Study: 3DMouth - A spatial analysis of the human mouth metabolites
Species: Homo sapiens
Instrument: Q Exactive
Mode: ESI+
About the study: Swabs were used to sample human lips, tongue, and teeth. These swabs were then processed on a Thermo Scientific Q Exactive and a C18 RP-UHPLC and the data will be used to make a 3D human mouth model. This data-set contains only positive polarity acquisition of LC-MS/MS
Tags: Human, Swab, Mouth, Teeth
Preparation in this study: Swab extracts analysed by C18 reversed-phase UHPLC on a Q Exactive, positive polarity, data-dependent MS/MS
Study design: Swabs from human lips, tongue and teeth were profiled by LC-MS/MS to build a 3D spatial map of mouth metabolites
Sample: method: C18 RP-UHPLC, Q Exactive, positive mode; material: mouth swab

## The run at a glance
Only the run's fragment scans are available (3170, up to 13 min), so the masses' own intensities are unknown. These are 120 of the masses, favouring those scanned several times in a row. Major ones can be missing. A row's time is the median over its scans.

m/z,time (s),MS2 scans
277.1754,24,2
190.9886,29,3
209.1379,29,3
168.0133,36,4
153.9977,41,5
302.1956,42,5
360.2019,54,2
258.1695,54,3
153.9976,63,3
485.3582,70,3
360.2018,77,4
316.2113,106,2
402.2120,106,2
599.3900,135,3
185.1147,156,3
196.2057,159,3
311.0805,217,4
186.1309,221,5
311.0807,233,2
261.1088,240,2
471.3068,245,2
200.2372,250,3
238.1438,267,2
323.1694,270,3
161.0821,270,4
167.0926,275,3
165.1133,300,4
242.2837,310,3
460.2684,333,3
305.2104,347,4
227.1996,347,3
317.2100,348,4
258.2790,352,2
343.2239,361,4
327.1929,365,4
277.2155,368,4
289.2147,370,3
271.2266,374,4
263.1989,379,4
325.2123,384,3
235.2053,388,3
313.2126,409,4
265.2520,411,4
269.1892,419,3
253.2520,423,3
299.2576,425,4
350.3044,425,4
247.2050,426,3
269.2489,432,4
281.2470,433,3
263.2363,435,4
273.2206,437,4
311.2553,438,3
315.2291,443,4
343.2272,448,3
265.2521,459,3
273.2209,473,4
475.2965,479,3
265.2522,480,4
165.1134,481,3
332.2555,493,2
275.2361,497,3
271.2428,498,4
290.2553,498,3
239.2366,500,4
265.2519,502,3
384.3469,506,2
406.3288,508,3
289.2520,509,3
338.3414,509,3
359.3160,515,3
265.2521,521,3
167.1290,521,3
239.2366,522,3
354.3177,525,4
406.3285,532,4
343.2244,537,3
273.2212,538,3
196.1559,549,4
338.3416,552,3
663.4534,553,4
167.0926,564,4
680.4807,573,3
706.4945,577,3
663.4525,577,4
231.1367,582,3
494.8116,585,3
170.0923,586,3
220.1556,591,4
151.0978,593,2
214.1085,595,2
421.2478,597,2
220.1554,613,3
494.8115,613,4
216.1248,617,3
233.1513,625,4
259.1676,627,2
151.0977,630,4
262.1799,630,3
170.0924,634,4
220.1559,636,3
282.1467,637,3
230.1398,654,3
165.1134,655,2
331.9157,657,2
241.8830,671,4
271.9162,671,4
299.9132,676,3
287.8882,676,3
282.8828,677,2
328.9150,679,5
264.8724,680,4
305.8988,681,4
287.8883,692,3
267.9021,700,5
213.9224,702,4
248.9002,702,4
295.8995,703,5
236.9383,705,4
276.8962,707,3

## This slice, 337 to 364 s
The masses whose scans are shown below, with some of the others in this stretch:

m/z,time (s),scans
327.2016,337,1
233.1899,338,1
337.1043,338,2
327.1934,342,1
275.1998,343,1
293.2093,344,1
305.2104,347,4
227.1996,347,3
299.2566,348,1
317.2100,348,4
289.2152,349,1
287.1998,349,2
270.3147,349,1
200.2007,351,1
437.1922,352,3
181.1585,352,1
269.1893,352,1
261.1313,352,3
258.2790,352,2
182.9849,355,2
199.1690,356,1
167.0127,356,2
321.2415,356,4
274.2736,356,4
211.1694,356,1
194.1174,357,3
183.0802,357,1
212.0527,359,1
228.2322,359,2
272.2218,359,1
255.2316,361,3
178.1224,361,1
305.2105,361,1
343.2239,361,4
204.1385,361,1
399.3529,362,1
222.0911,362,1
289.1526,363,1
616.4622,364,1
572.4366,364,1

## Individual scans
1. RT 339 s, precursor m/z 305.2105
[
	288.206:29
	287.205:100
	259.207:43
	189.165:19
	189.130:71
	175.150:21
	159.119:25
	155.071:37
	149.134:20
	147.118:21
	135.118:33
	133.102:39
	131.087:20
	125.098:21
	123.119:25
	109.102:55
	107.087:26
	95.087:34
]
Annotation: Mass differences fit CH2O2 to 259.207. Low-mass fragments fit 155.071 C8H11O3+, 135.118 C10H15+, 133.102 C10H13+.

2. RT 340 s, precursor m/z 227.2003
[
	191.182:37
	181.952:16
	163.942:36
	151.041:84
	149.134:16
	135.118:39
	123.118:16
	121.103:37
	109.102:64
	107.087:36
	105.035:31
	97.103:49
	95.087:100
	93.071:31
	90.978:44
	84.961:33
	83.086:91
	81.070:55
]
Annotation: Low-mass fragments fit 123.118 C9H15+, 109.102 C8H13+, 83.086 C6H11+, 81.070 C6H9+.

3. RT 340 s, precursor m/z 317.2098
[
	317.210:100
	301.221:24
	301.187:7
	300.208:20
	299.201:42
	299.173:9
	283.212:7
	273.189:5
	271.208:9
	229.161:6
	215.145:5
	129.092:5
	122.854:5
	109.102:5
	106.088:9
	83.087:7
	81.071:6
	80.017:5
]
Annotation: Mass differences fit H2O to 299.201. Low-mass fragments fit 109.102 C8H13+.

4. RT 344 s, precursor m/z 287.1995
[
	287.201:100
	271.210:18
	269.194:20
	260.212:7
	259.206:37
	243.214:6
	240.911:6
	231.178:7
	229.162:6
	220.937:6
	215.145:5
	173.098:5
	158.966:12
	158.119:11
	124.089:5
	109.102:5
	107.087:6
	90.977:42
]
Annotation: The ion is C19H27O2+. A better scan would help confirm this.

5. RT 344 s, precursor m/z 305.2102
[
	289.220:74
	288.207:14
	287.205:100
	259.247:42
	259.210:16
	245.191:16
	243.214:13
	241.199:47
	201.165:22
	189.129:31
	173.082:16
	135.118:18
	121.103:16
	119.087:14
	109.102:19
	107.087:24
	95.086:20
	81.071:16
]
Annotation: Mass differences fit C2H4O2 to 245.191. Low-mass fragments fit 119.087 C9H11+, 109.102 C8H13+, 95.086 C7H11+.

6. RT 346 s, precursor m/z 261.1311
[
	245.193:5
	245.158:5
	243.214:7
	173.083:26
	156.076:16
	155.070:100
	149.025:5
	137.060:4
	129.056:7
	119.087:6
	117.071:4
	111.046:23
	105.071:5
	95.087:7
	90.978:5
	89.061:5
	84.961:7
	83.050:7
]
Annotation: Likely magnesium adduct ion: MgC12H19N3O2+.

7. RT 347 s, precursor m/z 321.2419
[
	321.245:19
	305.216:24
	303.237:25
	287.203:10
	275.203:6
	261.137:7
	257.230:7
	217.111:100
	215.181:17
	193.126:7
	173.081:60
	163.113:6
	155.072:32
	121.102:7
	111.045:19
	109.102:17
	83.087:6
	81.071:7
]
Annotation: Likely formula C20H32O3 ([M+H]+, ion C20H33O3+). Much of the strong signal is not assigned to this ion.

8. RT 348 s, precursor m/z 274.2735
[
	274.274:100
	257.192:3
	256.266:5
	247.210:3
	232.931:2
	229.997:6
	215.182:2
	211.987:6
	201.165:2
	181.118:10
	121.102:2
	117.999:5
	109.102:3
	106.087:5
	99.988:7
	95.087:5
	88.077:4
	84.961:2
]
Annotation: The ion is C16H36NO2+.

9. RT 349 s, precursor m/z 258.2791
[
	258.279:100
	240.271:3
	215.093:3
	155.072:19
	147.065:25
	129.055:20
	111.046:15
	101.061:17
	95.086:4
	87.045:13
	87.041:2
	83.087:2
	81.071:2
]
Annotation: Mass differences fit H2O to 240.271.

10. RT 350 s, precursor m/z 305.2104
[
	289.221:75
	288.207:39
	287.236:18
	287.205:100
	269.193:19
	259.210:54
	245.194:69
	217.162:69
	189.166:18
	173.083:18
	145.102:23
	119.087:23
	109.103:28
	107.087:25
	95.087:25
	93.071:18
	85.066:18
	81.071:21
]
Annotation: Low-mass fragments fit 145.102 C11H13+, 95.087 C7H11+, 93.071 C7H9+, 85.066 C5H9O+.

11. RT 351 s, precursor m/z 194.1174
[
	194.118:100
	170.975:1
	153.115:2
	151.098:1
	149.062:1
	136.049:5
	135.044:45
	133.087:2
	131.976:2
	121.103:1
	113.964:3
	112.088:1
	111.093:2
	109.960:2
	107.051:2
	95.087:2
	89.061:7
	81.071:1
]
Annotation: The ion is C11H16NO2+. A better scan would help confirm this.
Peak assignments: 135.044 C8H7O2+ (loss of C3H9N); 194.118 precursor
Candidates for C11H16NO2 [M]+, with the chance of each: (4-carboxyphenyl)methyl-trimethylazanium, C[N+](C)(C)Cc1ccc(C(=O)O)cc1 8%; C[N+](C)(C)CC(=O)c1ccc(O)cc1 (in silico) 4%; something else 88%

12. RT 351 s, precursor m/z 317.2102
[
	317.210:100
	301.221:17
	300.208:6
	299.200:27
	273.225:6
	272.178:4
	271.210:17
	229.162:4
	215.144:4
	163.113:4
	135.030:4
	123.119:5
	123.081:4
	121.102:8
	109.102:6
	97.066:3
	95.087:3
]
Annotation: Mass differences fit H2O to 299.200. Low-mass fragments fit 123.081 C8H11O+, 121.102 C9H13+, 97.066 C6H9O+, 95.087 C7H11+.

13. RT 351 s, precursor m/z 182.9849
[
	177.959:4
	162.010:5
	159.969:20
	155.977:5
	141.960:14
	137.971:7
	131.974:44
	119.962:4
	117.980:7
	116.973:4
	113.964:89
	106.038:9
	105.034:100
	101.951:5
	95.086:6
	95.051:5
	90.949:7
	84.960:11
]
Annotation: Reads as inorganic or metal-containing ion.

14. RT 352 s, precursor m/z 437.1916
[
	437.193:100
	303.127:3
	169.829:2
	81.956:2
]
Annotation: Tentative composition C24H30NaO6+. A better scan would help confirm this.

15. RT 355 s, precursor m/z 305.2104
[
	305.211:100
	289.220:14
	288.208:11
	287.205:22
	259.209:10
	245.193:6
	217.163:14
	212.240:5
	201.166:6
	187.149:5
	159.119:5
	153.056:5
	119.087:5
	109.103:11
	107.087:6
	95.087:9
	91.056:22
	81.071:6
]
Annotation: The ion is C19H29O3+.

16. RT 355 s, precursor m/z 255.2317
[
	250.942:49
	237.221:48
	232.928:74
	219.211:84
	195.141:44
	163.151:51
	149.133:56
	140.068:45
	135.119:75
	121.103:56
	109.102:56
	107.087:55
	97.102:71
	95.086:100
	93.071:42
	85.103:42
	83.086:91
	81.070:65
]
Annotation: The ion is C16H31O2+. A better scan would help confirm this.

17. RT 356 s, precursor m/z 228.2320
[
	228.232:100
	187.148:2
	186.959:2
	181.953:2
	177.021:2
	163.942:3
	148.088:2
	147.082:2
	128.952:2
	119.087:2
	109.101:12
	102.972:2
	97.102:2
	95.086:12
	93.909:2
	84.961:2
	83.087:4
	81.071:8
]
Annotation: The ion is C14H30NO+. A better scan would help confirm this.

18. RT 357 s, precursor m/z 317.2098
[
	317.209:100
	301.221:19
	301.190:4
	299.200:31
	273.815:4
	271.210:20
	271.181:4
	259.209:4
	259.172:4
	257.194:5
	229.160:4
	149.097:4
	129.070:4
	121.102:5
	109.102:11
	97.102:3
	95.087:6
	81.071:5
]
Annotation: Tentative composition C18H30NaO3+.
Peak assignments: 81.071 C6H9+; 95.087 C7H11+; 97.102 C7H13+; 109.102 C8H13+; 121.102 C9H13+; 129.070 C10H9+; 149.097 C10H13O+; 229.160 C16H21O+; 299.200 C18H28NaO2+ (loss of H2O); 317.209 precursor

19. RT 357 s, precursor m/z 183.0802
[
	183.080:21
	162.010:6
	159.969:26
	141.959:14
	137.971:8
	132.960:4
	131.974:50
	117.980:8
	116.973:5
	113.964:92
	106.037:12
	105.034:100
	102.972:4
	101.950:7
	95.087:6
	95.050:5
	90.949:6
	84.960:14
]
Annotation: Benzophenone, O=C(c1ccccc1)c1ccccc1; C13H10O, [M+H]+. No standard was run. Much of the strong signal is not assigned to this ion.

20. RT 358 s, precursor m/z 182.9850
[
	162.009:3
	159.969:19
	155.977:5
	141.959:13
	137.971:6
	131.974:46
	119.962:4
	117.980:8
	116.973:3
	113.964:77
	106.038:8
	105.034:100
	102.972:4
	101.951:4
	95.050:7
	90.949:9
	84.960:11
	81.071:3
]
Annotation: Reads as inorganic or metal-containing ion.

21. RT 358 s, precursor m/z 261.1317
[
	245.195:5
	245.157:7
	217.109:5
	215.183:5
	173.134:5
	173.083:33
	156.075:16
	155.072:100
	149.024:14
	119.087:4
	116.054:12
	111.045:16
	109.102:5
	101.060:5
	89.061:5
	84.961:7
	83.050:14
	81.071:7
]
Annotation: Likely magnesium adduct ion: MgC12H19N3O2+.

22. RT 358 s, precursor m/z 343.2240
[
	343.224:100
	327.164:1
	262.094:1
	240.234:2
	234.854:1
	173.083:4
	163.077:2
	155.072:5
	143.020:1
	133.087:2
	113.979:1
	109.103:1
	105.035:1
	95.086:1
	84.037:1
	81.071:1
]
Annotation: The ion is C20H32NaO3+. A better scan would help confirm this.

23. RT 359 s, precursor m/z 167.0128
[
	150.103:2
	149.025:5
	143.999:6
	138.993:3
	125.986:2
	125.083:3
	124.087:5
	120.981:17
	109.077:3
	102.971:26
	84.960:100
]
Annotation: Reads as inorganic or metal-containing ion.

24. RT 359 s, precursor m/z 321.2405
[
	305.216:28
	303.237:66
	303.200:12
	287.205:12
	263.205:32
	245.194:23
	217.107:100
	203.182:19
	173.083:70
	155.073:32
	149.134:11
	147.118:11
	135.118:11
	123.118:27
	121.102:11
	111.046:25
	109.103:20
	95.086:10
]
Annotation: Tentative composition C20H33O3+. A better scan would help confirm this. Much of the strong signal is not assigned to this ion.

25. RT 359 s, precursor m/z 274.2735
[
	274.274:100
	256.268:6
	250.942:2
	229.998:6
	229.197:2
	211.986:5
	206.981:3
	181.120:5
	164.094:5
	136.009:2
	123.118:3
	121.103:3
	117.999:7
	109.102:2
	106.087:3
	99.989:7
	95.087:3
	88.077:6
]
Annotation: The ion is C16H36NO2+.

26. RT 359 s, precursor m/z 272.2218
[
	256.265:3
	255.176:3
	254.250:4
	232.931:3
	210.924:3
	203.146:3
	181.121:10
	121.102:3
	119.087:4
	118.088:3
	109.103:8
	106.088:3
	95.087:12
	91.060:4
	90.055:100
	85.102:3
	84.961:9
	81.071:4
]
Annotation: Tentative composition C15H30NO3+. The call may need more than this one scan.

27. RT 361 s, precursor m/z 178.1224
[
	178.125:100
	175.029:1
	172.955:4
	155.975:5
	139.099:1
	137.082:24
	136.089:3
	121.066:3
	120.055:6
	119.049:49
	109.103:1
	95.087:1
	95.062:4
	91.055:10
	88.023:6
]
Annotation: Mass differences fit C3H9N to 119.049. Low-mass fragments fit 91.055 C7H7+. Possible markers: 91.055 (benzyl or tropylium).

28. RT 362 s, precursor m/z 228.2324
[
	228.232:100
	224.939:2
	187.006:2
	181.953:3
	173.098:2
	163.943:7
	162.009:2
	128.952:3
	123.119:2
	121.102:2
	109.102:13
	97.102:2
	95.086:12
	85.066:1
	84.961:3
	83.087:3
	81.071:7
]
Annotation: The ion is C14H30NO+.

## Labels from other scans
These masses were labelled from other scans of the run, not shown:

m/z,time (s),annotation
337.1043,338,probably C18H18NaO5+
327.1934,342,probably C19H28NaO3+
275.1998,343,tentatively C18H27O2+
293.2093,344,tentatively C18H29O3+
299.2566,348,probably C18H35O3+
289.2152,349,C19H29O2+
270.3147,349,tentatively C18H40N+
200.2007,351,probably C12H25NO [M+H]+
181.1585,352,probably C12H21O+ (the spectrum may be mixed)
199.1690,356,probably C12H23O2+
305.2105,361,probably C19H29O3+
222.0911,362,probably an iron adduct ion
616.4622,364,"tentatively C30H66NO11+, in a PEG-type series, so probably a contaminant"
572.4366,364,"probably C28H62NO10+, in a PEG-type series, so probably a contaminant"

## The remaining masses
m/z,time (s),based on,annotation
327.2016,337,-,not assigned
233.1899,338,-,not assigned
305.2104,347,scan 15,probably C19H29O3+
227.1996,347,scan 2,not assigned
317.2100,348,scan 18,tentatively C18H30NaO3+
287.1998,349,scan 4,probably C19H27O2+
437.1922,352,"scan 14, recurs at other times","tentatively C24H30NaO6+ (perhaps background, or a peak's tail)"
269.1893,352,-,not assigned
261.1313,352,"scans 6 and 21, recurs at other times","probably a magnesium adduct ion (perhaps background, or a peak's tail)"
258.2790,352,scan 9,not assigned
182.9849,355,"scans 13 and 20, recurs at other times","probably an inorganic or metal-containing ion (perhaps background, or a peak's tail)"
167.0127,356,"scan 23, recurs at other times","probably an inorganic or metal-containing ion (perhaps background, or a peak's tail)"
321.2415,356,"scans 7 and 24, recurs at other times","probably C20H32O3 [M+H]+ (the spectrum may be mixed) (perhaps background, or a peak's tail)"
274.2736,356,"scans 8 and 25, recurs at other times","probably C16H36NO2+ (perhaps background, or a peak's tail)"
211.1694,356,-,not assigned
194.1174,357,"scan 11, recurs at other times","probably C11H16NO2+ (perhaps background, or a peak's tail)"
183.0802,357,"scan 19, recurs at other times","likely Benzophenone, C13H10O [M+H]+ (the spectrum may be mixed), usually a lab contaminant (perhaps background, or a peak's tail)"
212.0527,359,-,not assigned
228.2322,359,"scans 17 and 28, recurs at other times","probably C14H30NO+ (perhaps background, or a peak's tail)"
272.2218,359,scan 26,tentatively C15H30NO3+
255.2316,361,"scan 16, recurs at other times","probably C16H31O2+ (perhaps background, or a peak's tail)"
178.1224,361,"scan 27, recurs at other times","not assigned (perhaps background, or a peak's tail)"
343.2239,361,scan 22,probably C20H32NaO3+
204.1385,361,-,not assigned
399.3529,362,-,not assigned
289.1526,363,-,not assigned